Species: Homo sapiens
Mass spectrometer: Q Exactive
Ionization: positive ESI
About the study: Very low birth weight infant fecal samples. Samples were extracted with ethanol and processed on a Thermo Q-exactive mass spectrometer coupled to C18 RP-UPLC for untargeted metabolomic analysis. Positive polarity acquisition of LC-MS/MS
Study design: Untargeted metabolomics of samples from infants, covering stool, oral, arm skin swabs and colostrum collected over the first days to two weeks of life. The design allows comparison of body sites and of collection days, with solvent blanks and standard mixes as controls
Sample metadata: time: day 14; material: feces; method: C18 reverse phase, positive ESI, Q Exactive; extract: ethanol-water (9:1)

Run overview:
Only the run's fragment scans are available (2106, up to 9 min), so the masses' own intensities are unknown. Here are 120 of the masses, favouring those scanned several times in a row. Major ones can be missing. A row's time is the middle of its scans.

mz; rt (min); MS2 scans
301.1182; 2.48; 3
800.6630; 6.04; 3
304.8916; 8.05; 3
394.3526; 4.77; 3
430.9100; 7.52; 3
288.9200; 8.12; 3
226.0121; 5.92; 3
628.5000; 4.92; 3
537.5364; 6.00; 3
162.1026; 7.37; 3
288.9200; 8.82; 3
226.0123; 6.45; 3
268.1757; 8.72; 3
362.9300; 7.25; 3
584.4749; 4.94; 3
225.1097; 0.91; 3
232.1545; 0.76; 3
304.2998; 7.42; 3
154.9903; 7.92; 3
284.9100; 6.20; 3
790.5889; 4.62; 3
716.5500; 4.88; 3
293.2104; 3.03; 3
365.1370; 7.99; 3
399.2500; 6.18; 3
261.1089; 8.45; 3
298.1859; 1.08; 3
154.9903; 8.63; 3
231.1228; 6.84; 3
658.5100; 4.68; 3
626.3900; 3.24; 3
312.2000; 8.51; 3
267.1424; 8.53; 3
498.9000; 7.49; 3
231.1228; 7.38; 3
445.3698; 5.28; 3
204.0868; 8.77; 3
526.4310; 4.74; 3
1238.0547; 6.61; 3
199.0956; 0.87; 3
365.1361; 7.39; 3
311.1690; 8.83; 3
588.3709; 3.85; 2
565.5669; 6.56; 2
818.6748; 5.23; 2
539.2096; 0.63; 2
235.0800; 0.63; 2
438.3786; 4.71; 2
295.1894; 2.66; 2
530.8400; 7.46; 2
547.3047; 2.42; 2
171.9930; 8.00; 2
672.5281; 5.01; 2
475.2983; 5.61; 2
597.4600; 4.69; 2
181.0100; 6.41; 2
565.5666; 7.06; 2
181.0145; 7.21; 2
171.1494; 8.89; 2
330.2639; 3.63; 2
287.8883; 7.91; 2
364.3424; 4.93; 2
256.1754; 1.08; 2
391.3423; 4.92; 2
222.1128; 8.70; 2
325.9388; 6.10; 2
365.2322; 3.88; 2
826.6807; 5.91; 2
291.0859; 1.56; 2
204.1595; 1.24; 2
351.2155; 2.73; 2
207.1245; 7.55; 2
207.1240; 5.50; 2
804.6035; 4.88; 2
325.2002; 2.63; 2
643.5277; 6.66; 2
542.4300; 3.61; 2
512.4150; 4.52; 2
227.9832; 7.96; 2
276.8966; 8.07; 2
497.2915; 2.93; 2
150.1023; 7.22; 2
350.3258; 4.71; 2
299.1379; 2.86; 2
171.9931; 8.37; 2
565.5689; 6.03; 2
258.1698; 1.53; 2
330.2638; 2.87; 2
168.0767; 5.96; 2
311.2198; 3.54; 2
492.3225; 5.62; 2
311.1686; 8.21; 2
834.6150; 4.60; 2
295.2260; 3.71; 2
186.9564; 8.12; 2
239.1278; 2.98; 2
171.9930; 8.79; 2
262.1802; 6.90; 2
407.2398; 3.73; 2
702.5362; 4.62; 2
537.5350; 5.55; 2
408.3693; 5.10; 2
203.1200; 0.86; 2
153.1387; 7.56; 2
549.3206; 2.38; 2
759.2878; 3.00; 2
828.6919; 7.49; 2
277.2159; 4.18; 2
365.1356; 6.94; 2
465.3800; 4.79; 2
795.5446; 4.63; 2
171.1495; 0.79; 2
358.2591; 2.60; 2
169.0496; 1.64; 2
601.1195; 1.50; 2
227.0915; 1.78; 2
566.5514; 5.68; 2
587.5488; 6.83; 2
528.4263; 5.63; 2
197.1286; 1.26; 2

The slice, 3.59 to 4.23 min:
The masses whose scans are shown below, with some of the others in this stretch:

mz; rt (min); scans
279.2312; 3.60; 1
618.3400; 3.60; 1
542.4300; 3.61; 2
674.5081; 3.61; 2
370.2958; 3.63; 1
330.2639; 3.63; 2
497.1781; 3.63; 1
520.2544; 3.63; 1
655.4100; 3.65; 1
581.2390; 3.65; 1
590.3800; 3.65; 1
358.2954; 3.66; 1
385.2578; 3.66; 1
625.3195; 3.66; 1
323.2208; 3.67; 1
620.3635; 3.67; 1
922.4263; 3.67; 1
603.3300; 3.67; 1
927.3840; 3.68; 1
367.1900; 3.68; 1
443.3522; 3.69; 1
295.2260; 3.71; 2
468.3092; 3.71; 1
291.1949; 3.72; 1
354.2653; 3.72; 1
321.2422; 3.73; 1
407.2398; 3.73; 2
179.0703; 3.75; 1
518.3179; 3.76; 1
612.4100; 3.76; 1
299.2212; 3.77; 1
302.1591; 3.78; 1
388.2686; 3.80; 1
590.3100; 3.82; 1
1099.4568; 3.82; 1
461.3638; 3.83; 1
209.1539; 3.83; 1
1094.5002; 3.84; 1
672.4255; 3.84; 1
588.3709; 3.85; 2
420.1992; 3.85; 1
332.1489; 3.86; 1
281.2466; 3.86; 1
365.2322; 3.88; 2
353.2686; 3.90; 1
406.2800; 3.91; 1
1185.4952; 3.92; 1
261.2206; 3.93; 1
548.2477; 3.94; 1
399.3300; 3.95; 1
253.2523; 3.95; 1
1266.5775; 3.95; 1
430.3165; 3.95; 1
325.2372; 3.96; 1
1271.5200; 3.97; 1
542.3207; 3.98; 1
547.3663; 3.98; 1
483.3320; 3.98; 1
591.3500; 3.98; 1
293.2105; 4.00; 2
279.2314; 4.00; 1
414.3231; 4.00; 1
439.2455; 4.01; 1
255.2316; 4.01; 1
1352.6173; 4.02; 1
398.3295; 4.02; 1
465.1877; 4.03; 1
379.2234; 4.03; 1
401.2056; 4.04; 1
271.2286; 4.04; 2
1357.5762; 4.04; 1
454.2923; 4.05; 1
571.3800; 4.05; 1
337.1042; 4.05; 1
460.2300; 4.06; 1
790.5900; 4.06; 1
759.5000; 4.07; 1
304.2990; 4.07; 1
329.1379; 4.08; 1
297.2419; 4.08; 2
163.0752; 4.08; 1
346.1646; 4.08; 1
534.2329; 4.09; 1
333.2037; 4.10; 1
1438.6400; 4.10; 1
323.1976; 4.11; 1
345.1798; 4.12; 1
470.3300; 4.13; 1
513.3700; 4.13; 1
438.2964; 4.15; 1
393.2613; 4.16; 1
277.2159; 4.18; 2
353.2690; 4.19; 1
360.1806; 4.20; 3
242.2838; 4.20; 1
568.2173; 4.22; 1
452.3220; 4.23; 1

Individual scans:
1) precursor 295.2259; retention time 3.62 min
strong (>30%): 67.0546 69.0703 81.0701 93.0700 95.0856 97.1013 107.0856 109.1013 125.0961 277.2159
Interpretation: C18H31O3+; most likely C18H30O3 as [M+H]+. No structure assigned. Likely class: Fatty Acyls.
Peak formulas, by exact mass:
- 277.2159: C18H29O2+
- 125.0961: C8H13O+
- 109.1013: C8H13+
- 107.0856: C8H11+
- 97.1013: C7H13+
- 95.0856: C7H11+
- 93.0700: C7H9+
- 81.0701: C6H9+
- 69.0703: C5H9+
- 67.0546: C5H7+

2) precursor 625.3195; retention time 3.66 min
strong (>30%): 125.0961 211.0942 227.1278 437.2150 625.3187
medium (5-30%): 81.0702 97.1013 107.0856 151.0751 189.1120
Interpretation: Ion formula probably C30H50NaO12+.
Peak formulas, by exact mass:
- 625.3187: C30H50NaO12+ precursor
- 227.1278: C12H19O4+
- 211.0942: C9H16NaO4+
- 189.1120: C9H17O4+
- 151.0751: C9H11O2+
- 125.0961: C8H13O+
- 107.0856: C8H11+
- 97.1013: C7H13+
- 81.0702: C6H9+

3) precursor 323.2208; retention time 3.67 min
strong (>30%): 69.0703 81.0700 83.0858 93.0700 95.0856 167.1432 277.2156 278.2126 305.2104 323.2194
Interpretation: The ion is C19H31O4+. A better scan would help confirm this.
Peak formulas, by exact mass:
- 323.2194: C19H31O4+ precursor
- 305.2104: C19H29O3+
- 277.2156: C18H29O2+
- 167.1432: C11H19O+
- 95.0856: C7H11+
- 93.0700: C7H9+
- 83.0858: C6H11+
- 81.0700: C6H9+
- 69.0703: C5H9+

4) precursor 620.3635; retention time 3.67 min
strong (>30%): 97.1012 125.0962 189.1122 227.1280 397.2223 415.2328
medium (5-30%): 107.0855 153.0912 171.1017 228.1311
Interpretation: Ion formula probably C30H54NO12+.
Peak formulas, by exact mass:
- 415.2328: C21H35O8+
- 397.2223: C21H33O7+
- 227.1280: C12H19O4+
- 189.1122: C9H17O4+
- 171.1017: C9H15O3+
- 153.0912: C9H13O2+
- 125.0962: C8H13O+
- 107.0855: C8H11+
- 97.1012: C7H13+

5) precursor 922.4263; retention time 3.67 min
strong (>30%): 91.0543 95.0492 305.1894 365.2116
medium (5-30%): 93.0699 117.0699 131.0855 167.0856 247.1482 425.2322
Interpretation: Fragments with one fitting formula: 131.0855 C10H11+, 117.0699 C9H9+, 93.0699 C7H9+, 91.0543 C7H7+. Commonly read as 91.0543 (benzyl or tropylium), though other structures fit. No confident formula. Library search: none.

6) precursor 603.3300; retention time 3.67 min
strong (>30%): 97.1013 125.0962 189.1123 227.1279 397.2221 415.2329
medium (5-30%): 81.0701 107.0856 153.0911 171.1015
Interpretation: Fragments with one fitting formula: 107.0856 C8H11+, 97.1013 C7H13+, 81.0701 C6H9+. No confident formula. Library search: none.

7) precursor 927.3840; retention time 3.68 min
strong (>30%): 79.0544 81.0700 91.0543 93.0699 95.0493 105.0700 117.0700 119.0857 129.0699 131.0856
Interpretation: Fragments with one fitting formula: 131.0856 C10H11+, 129.0699 C10H9+, 119.0857 C9H11+, 117.0700 C9H9+, 105.0700 C8H9+, 93.0699 C7H9+, 91.0543 C7H7+, 81.0700 C6H9+, 79.0544 C6H7+. Commonly read as 91.0543 (benzyl or tropylium), though other structures fit. No confident formula. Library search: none.

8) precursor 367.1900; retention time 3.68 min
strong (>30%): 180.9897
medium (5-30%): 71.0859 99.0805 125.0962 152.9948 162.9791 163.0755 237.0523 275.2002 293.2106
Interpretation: C16H32O7P+; most likely C16H31O7P as [M+H]+. No structure assigned.
Peak formulas, by exact mass:
- 237.0523: C8H14O6P+
- 180.9897: C4H6O6P+
- 163.0755: C10H11O2+
- 162.9791: C4H4O5P+
- 152.9948: C3H6O5P+
- 125.0962: C8H13O+
- 99.0805: C6H11O+
- 71.0859: C5H11+

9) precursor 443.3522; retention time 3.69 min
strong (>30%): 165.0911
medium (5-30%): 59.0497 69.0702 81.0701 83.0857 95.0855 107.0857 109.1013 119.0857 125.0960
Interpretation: The ion is C29H47O3+. Likely class: Prenol lipids. A better scan would help confirm this.
Structure candidates, most likely first:
- 0.07 CC(=CCCC(C)(O)C=Cc1c(C)c(O)c(C)c(C)c1O)CCC=C(C)CCCC(C)C as [M+H]+
- 0.04 13'-carboxy-alpha-tocopherol, Cc1c(C)c2c(c(C)c1O)CCC(C)(CCCC(C)CCCC(C)CCCC(C)C(=O)O)O2 as [M+H-H2O]+
- 0.89 something else
Peak formulas, by exact mass:
- 165.0911: C10H13O2+
- 125.0960: C8H13O+
- 119.0857: C9H11+
- 109.1013: C8H13+
- 107.0857: C8H11+
- 95.0855: C7H11+
- 83.0857: C6H11+
- 81.0701: C6H9+
- 69.0702: C5H9+
- 59.0497: C3H7O+

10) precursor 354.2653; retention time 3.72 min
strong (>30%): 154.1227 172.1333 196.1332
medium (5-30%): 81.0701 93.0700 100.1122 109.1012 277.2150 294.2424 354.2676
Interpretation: The ion is C20H36NO4+.
Peak formulas, by exact mass:
- 354.2676: C20H36NO4+ precursor
- 294.2424: C18H32NO2+
- 277.2150: C18H29O2+
- 196.1332: C11H18NO2+
- 172.1333: C9H18NO2+
- 154.1227: C9H16NO+
- 109.1012: C8H13+
- 100.1122: C6H14N+
- 93.0700: C7H9+
- 81.0701: C6H9+

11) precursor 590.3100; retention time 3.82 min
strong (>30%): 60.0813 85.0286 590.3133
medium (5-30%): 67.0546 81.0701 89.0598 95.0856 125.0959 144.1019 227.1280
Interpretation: Fragments with one fitting formula: 95.0856 C7H11+, 89.0598 C4H9O2+, 85.0286 C4H5O2+, 81.0701 C6H9+, 67.0546 C5H7+, 60.0813 C3H10N+. Commonly read as 89.0598 (polyethylene glycol unit), 85.0286 (the acylcarnitine marker), though other structures fit. Ranked ion formulas (unconfirmed): C28H49NO10P+ 0.13; C35H44NO7+ 0.13. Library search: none.

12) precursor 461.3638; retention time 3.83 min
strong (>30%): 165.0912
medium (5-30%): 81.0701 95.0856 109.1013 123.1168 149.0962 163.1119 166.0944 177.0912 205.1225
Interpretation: The ion is C29H49O4+. Likely class: Prenol lipids.
Peak formulas, by exact mass:
- 205.1225: C13H17O2+
- 177.0912: C11H13O2+
- 165.0912: C10H13O2+
- 163.1119: C11H15O+
- 149.0962: C10H13O+
- 123.1168: C9H15+
- 109.1013: C8H13+
- 95.0856: C7H11+
- 81.0701: C6H9+

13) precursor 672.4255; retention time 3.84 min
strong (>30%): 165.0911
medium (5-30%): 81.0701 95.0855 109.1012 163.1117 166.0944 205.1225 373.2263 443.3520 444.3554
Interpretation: C35H62NO11+; most likely C35H58O11 as [M+NH4]+. No structure assigned.
Peak formulas, by exact mass:
- 443.3520: C29H47O3+
- 205.1225: C13H17O2+
- 165.0911: C10H13O2+
- 163.1117: C11H15O+
- 109.1012: C8H13+
- 95.0855: C7H11+
- 81.0701: C6H9+

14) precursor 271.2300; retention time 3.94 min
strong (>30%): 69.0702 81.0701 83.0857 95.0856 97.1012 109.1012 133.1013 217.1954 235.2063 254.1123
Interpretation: Fragments with one fitting formula: 69.0702 C5H9+. No confident formula. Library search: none.

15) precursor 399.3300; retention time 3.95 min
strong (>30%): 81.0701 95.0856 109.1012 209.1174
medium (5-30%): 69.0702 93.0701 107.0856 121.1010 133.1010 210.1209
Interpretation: Ion formula probably C23H44NO4+. What was isolated is the M+1 isotope of that ion.

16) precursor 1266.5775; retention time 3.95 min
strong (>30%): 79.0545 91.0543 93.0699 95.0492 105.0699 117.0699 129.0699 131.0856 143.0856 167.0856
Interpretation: Fragments with one fitting formula: 143.0856 C11H11+, 131.0856 C10H11+, 129.0699 C10H9+, 117.0699 C9H9+, 105.0699 C8H9+, 93.0699 C7H9+, 91.0543 C7H7+, 79.0545 C6H7+. Commonly read as 91.0543 (benzyl or tropylium), though other structures fit. No confident formula. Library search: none.

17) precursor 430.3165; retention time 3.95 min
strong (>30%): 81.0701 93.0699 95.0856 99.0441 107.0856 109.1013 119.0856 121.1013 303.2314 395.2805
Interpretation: [M+H]+ of C23H43NO6; a weak lead is 2-(12-hydroxyoctadecanoylamino)pentanedioic acid, CCCCCCC(O)CCCCCCCCCCC(=O)NC(CCC(=O)O)C(=O)O or something close to it. Likely class: Carboxylic acids and derivatives. A better scan would help confirm this.
Structure candidates for C23H43NO6 [M+H]+, most likely first:
- 0.30 2-(12-hydroxyoctadecanoylamino)pentanedioic acid, CCCCCCC(O)CCCCCCCCCCC(=O)NC(CCC(=O)O)C(=O)O
- 0.06 3-hydroxyoctadecanoyl glutamic acid, CCCCCCCCCCCCCCCC(O)CC(=O)NC(CCC(=O)O)C(=O)O (in silico)
- 0.64 something else
Peak formulas, by exact mass:
- 395.2805: C23H39O5+
- 303.2314: C20H31O2+
- 121.1013: C9H13+
- 119.0856: C9H11+
- 109.1013: C8H13+
- 107.0856: C8H11+
- 99.0441: C5H7O2+
- 95.0856: C7H11+
- 93.0699: C7H9+
- 81.0701: C6H9+

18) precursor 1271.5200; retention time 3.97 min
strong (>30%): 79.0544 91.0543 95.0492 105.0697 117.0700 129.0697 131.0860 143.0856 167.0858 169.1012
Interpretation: Fragments with one fitting formula: 169.1012 C13H13+, 143.0856 C11H11+, 131.0860 C10H11+, 129.0697 C10H9+, 117.0700 C9H9+, 105.0697 C8H9+, 91.0543 C7H7+, 79.0544 C6H7+. Commonly read as 91.0543 (benzyl or tropylium), though other structures fit. No confident formula. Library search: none.

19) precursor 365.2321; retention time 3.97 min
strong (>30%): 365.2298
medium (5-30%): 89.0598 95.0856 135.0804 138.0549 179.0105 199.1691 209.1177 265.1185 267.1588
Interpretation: The ion is C21H33O5+. A better scan would help confirm this.
Peak formulas, by exact mass:
- 365.2298: C21H33O5+ precursor
- 267.1588: C15H23O4+
- 209.1177: C12H17O3+
- 199.1691: C12H23O2+
- 135.0804: C9H11O+
- 95.0856: C7H11+

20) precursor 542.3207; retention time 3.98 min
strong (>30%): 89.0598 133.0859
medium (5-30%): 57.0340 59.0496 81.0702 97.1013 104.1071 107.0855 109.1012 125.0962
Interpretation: Fragments with one fitting formula: 109.1012 C8H13+, 107.0855 C8H11+, 104.1071 C5H14NO+, 97.1013 C7H13+, 89.0598 C4H9O2+, 81.0702 C6H9+, 59.0496 C3H7O+, 57.0340 C3H5O+. Commonly read as 104.1071 (choline), 89.0598 (polyethylene glycol unit), though other structures fit. Ranked ion formulas (unconfirmed): C28H49NO7P+ 0.11. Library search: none.

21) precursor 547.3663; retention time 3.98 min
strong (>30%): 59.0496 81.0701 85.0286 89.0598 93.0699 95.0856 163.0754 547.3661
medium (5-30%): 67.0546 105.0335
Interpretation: Fragments with one fitting formula: 95.0856 C7H11+, 93.0699 C7H9+, 89.0598 C4H9O2+, 85.0286 C4H5O2+, 81.0701 C6H9+, 67.0546 C5H7+, 59.0496 C3H7O+. Commonly read as 89.0598 (polyethylene glycol unit), though other structures fit. No confident formula. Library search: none.

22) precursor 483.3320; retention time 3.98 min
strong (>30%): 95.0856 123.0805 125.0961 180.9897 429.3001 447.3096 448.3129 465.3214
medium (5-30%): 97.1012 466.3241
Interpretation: The ion is C27H47O7+. A better scan would help confirm this.
Peak formulas, by exact mass:
- 465.3214: C27H45O6+
- 447.3096: C27H43O5+
- 429.3001: C27H41O4+
- 125.0961: C8H13O+
- 123.0805: C8H11O+
- 97.1012: C7H13+
- 95.0856: C7H11+

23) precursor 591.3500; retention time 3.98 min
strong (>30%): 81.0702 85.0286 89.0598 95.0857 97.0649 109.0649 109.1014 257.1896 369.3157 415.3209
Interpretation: Neutral losses: C6H8O6 to 415.3209. Fragments with one fitting formula: 109.1014 C8H13+, 95.0857 C7H11+, 89.0598 C4H9O2+, 85.0286 C4H5O2+, 81.0702 C6H9+. Commonly read as 89.0598 (polyethylene glycol unit), though other structures fit. Ranked ion formulas (unconfirmed): C33H51O9+ 0.18. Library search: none.

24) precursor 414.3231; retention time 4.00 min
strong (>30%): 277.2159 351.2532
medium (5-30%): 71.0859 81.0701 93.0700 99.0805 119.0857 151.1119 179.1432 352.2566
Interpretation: C23H44NO5+; most likely C23H40O5 as [M+NH4]+. No structure assigned.
Peak formulas, by exact mass:
- 351.2532: C21H35O4+
- 179.1432: C12H19O+
- 151.1119: C10H15O+
- 119.0857: C9H11+
- 99.0805: C6H11O+
- 93.0700: C7H9+
- 81.0701: C6H9+
- 71.0859: C5H11+

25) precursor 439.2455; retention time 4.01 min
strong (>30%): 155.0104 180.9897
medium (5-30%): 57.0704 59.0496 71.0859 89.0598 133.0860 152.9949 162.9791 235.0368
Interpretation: C20H40O8P+; most likely C20H39O8P as [M+H]+. No structure assigned. A better scan would help confirm this.
Peak formulas, by exact mass:
- 235.0368: C8H12O6P+
- 180.9897: C4H6O6P+
- 162.9791: C4H4O5P+
- 155.0104: C3H8O5P+
- 152.9949: C3H6O5P+
- 133.0860: C6H13O3+
- 89.0598: C4H9O2+
- 71.0859: C5H11+
- 59.0496: C3H7O+
- 57.0704: C4H9+

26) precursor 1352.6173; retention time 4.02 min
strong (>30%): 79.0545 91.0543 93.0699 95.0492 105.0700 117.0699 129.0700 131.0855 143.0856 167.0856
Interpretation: Fragments with one fitting formula: 143.0856 C11H11+, 131.0855 C10H11+, 129.0700 C10H9+, 117.0699 C9H9+, 105.0700 C8H9+, 93.0699 C7H9+, 91.0543 C7H7+, 79.0545 C6H7+. Commonly read as 91.0543 (benzyl or tropylium), though other structures fit. No confident formula. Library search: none.

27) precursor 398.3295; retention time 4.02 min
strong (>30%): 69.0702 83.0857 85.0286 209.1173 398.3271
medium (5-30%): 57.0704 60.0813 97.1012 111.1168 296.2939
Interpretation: Fragments with one fitting formula: 111.1168 C8H15+, 97.1012 C7H13+, 85.0286 C4H5O2+, 83.0857 C6H11+, 69.0702 C5H9+, 60.0813 C3H10N+, 57.0704 C4H9+. Commonly read as 85.0286 (the acylcarnitine marker), though other structures fit. No confident formula. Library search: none.

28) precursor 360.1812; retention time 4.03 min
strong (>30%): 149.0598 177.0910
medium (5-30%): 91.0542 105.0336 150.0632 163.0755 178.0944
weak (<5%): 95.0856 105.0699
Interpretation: C20H26NO5+; most likely C20H22O5 as [M+NH4]+. No structure assigned.
Structure candidates for C20H22O5 [M+NH4]+, most likely first:
- 0.05 Di(propylene glycol) dibenzoate, CC(COCC(C)OC(=O)c1ccccc1)OC(=O)c1ccccc1
- 0.05 O=C(CCc1ccccc1)OCCOCCOC(=O)c1ccccc1 (in silico)
- 0.90 something else
Peak formulas, by exact mass:
- 177.0910: C11H13O2+
- 163.0755: C10H11O2+
- 149.0598: C9H9O2+
- 105.0336: C7H5O+
- 91.0542: C7H7+

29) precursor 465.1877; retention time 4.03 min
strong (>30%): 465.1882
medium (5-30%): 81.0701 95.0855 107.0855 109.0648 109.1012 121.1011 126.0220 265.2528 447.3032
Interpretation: C25H30NaO7+; most likely C25H30O7 as [M+Na]+. No structure assigned. Another ion of the same compound would help confirm this.
Peak formulas, by exact mass:
- 465.1882: C25H30NaO7+ precursor
- 121.1011: C9H13+
- 109.1012: C8H13+
- 109.0648: C7H9O+
- 107.0855: C8H11+
- 95.0855: C7H11+
- 81.0701: C6H9+

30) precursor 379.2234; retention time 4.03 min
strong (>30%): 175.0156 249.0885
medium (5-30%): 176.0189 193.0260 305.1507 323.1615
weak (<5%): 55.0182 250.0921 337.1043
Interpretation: Ranked ion formulas (unconfirmed): C18H36O6P+ 0.44. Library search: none.

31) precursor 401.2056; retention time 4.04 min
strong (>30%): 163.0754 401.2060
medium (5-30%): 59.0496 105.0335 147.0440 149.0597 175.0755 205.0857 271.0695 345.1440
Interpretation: Neutral losses: C4H8 to 345.1440. Fragments with one fitting formula: 59.0496 C3H7O+. Ranked ion formulas (unconfirmed): C22H29N2O5+ 0.08. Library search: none.

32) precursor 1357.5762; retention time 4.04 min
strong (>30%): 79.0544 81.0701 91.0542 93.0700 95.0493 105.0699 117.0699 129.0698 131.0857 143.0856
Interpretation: Fragments with one fitting formula: 143.0856 C11H11+, 131.0857 C10H11+, 129.0698 C10H9+, 117.0699 C9H9+, 105.0699 C8H9+, 93.0700 C7H9+, 91.0542 C7H7+, 81.0701 C6H9+, 79.0544 C6H7+. Commonly read as 91.0542 (benzyl or tropylium), though other structures fit. No confident formula. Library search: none.

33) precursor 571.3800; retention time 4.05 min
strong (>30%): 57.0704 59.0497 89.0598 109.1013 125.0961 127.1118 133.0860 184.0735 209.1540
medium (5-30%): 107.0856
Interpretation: Fragments with one fitting formula: 109.1013 C8H13+, 107.0856 C8H11+, 89.0598 C4H9O2+, 59.0497 C3H7O+, 57.0704 C4H9+. Commonly read as 89.0598 (polyethylene glycol unit), though other structures fit. No confident formula. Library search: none.

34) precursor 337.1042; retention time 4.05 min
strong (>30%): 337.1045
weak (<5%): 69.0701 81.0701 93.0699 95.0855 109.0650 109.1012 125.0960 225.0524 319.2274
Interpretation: C18H18NaO5+; most likely C18H18O5 as [M+Na]+. No structure assigned. A better scan would help confirm this.
Peak formulas, by exact mass:
- 337.1045: C18H18NaO5+ precursor
- 225.0524: C12H10NaO3+
- 125.0960: C8H13O+
- 109.1012: C8H13+
- 109.0650: C7H9O+
- 95.0855: C7H11+
- 93.0699: C7H9+
- 81.0701: C6H9+
- 69.0701: C5H9+

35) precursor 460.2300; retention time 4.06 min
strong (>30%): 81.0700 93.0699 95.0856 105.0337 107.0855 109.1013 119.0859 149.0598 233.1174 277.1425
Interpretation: Appears at about the same time as scan 29, and the two masses fit one molecule, C25H30O7, as [M+Na]+ there and [M+NH4]+ here. So this ion is probably C25H34NO7+.
Peak formulas, by exact mass:
- 277.1425: C16H21O4+
- 233.1174: C14H17O3+
- 149.0598: C9H9O2+
- 119.0859: C9H11+
- 109.1013: C8H13+
- 107.0855: C8H11+
- 105.0337: C7H5O+
- 95.0856: C7H11+
- 93.0699: C7H9+
- 81.0700: C6H9+

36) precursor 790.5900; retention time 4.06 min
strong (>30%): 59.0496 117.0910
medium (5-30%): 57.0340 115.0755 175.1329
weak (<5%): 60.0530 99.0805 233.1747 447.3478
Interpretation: Likely CC(O)COC(C)COC(C)COC(C)COC(C)COC(C)COC(C)COC(C)COC(C)COC(C)COC(C)COC(C)COC(C)CO (C39H80O14, [M+NH4]+). Likely class: Organooxygen compounds.
Structure candidates for C39H80O14 [M+NH4]+, most likely first:
- 0.77 CC(O)COC(C)COC(C)COC(C)COC(C)COC(C)COC(C)COC(C)COC(C)COC(C)COC(C)COC(C)COC(C)CO
- 0.23 something else
Peak formulas, by exact mass:
- 175.1329: C9H19O3+
- 117.0910: C6H13O2+
- 115.0755: C6H11O2+
- 59.0496: C3H7O+
- 57.0340: C3H5O+

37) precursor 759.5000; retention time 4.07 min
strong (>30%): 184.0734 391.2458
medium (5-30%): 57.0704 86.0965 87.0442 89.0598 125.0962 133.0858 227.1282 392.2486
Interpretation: Fragments with one fitting formula: 89.0598 C4H9O2+, 87.0442 C4H7O2+, 86.0965 C5H12N+, 57.0704 C4H9+. Commonly read as 89.0598 (polyethylene glycol unit), though other structures fit. No confident formula. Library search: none.

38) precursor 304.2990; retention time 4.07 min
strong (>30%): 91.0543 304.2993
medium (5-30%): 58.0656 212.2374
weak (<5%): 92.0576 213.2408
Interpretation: [M]+ of C21H38N; a weak lead is Benzododecinium, CCCCCCCCCCCC[N+](C)(C)Cc1ccccc1 or something close to it. Likely class: Benzene and substituted derivatives.
Peak formulas, by exact mass:
- 304.2993: C21H38N+ precursor
- 212.2374: C14H30N+
- 91.0543: C7H7+
- 58.0656: C3H8N+

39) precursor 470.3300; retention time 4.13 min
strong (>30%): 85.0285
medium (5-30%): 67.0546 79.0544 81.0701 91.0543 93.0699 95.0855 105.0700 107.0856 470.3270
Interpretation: The ion is C29H44NO4+. Likely class: Fatty Acyls.
Peak formulas, by exact mass:
- 470.3270: C29H44NO4+ precursor
- 107.0856: C8H11+
- 105.0700: C8H9+
- 95.0855: C7H11+
- 93.0699: C7H9+
- 91.0543: C7H7+
- 85.0285: C4H5O2+
- 81.0701: C6H9+
- 79.0544: C6H7+
- 67.0546: C5H7+

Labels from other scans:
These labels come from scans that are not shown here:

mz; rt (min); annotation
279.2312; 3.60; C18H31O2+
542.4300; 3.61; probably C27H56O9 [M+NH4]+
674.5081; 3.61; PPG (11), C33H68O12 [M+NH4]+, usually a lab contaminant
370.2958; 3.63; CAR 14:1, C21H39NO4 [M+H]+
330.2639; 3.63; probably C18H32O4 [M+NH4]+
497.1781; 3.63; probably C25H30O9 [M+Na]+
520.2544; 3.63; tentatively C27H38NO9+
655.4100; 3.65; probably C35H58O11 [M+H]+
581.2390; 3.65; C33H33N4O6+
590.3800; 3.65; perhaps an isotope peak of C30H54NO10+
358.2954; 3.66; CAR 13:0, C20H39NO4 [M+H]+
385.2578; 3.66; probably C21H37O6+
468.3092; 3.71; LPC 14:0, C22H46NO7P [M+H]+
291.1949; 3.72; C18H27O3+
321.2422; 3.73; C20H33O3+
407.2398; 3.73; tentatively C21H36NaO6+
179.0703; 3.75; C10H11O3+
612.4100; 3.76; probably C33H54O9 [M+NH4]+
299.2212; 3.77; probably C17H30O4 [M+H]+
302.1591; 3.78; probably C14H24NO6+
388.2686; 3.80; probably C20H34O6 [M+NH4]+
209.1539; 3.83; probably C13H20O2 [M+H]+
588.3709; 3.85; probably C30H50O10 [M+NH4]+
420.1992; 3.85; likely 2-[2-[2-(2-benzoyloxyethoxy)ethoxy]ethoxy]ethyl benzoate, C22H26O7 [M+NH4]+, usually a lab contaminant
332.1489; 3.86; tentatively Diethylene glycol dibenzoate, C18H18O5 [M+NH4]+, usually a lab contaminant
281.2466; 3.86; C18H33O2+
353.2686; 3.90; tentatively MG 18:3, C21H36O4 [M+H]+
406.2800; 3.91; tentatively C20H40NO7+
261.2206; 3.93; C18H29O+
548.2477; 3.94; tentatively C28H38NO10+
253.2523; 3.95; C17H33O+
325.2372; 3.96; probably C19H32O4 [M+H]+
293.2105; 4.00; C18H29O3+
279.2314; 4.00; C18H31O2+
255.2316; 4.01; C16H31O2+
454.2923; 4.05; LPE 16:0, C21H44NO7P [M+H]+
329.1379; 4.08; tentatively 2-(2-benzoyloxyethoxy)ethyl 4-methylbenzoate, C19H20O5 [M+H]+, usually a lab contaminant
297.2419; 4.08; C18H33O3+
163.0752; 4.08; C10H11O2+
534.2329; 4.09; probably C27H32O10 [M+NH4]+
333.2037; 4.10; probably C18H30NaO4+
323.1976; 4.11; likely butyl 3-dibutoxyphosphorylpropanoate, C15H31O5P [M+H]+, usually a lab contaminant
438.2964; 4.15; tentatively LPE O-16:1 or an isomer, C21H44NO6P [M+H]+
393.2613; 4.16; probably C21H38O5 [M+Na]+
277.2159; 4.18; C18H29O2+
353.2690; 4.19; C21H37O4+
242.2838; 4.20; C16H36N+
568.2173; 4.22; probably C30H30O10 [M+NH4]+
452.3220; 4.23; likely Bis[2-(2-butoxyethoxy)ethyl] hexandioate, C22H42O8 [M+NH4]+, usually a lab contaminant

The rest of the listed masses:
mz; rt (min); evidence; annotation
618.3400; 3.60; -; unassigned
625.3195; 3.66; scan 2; tentatively C30H50NaO12+
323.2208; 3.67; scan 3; probably C19H31O4+
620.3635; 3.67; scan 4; tentatively C30H54NO12+
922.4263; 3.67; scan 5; unassigned
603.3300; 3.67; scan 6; unassigned
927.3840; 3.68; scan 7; unassigned
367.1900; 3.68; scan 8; probably C16H31O7P [M+H]+
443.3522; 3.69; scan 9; probably C29H47O3+
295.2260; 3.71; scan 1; probably C18H30O3 [M+H]+
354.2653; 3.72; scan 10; C20H36NO4+
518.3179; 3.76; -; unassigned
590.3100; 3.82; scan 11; unassigned
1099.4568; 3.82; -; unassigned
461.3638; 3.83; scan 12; C29H49O4+
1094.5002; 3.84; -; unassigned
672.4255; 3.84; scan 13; probably C35H58O11 [M+NH4]+
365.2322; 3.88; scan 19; probably C21H33O5+
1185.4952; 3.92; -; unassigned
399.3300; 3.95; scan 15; perhaps an isotope peak of C23H44NO4+
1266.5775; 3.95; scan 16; unassigned
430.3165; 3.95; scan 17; tentatively 2-(12-hydroxyoctadecanoylamino)pentanedioic acid or an isomer, C23H43NO6 [M+H]+
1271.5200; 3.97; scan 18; unassigned
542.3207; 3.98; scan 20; unassigned
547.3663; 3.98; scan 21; unassigned
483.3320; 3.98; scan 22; probably C27H47O7+
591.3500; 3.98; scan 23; unassigned
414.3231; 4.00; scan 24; probably C23H40O5 [M+NH4]+
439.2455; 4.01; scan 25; probably C20H39O8P [M+H]+
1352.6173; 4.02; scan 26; unassigned
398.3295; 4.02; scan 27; unassigned
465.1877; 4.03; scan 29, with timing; probably [M+Na]+ of the molecule that gives 460.2300 (C25H30O7)
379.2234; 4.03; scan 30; unassigned
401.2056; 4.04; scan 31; unassigned
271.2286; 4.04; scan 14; unassigned
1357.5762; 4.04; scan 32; unassigned
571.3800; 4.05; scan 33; unassigned
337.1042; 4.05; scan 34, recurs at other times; probably C18H18O5 [M+Na]+ (perhaps background, or a peak's tail)
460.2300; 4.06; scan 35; probably C25H30O7 [M+NH4]+
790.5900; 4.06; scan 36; likely CC(O)COC(C)COC(C)COC(C)COC(C)COC(C)COC(C)COC(C)COC(C)COC(C)COC(C)COC(C)COC(C)CO, C39H80O14 [M+NH4]+, usually a lab contaminant
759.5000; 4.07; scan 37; unassigned
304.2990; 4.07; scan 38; tentatively Benzododecinium or an isomer, C21H38N [M]+, usually a lab contaminant
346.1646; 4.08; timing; probably [M+NH4]+ of the molecule that gives 329.1379 (tentatively 2-(2-benzoyloxyethoxy)ethyl 4-methylbenzoate), usually a lab contaminant
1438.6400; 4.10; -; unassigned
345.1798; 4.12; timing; probably [M+Na]+ of the molecule that gives 323.1976 (likely butyl 3-dibutoxyphosphorylpropanoate), usually a lab contaminant
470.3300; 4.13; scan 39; C29H44NO4+
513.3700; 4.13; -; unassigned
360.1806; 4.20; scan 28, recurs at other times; probably C20H22O5 [M+NH4]+ (perhaps background, or a peak's tail)

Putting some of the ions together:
- At 4.06 min, 2 masses probably come from one molecule, C25H30O7: 460.2300 [M+NH4]+ and 465.1877 [M+Na]+.
- At 4.08 min, 2 masses probably come from one molecule, tentatively 2-(2-benzoyloxyethoxy)ethyl 4-methylbenzoate (C19H20O5), usually a lab contaminant: 329.1379 [M+H]+ and 346.1646 [M+NH4]+.
- At 4.11 min, 2 masses probably come from one molecule, likely butyl 3-dibutoxyphosphorylpropanoate (C15H31O5P), usually a lab contaminant: 323.1976 [M+H]+ and 345.1798 [M+Na]+.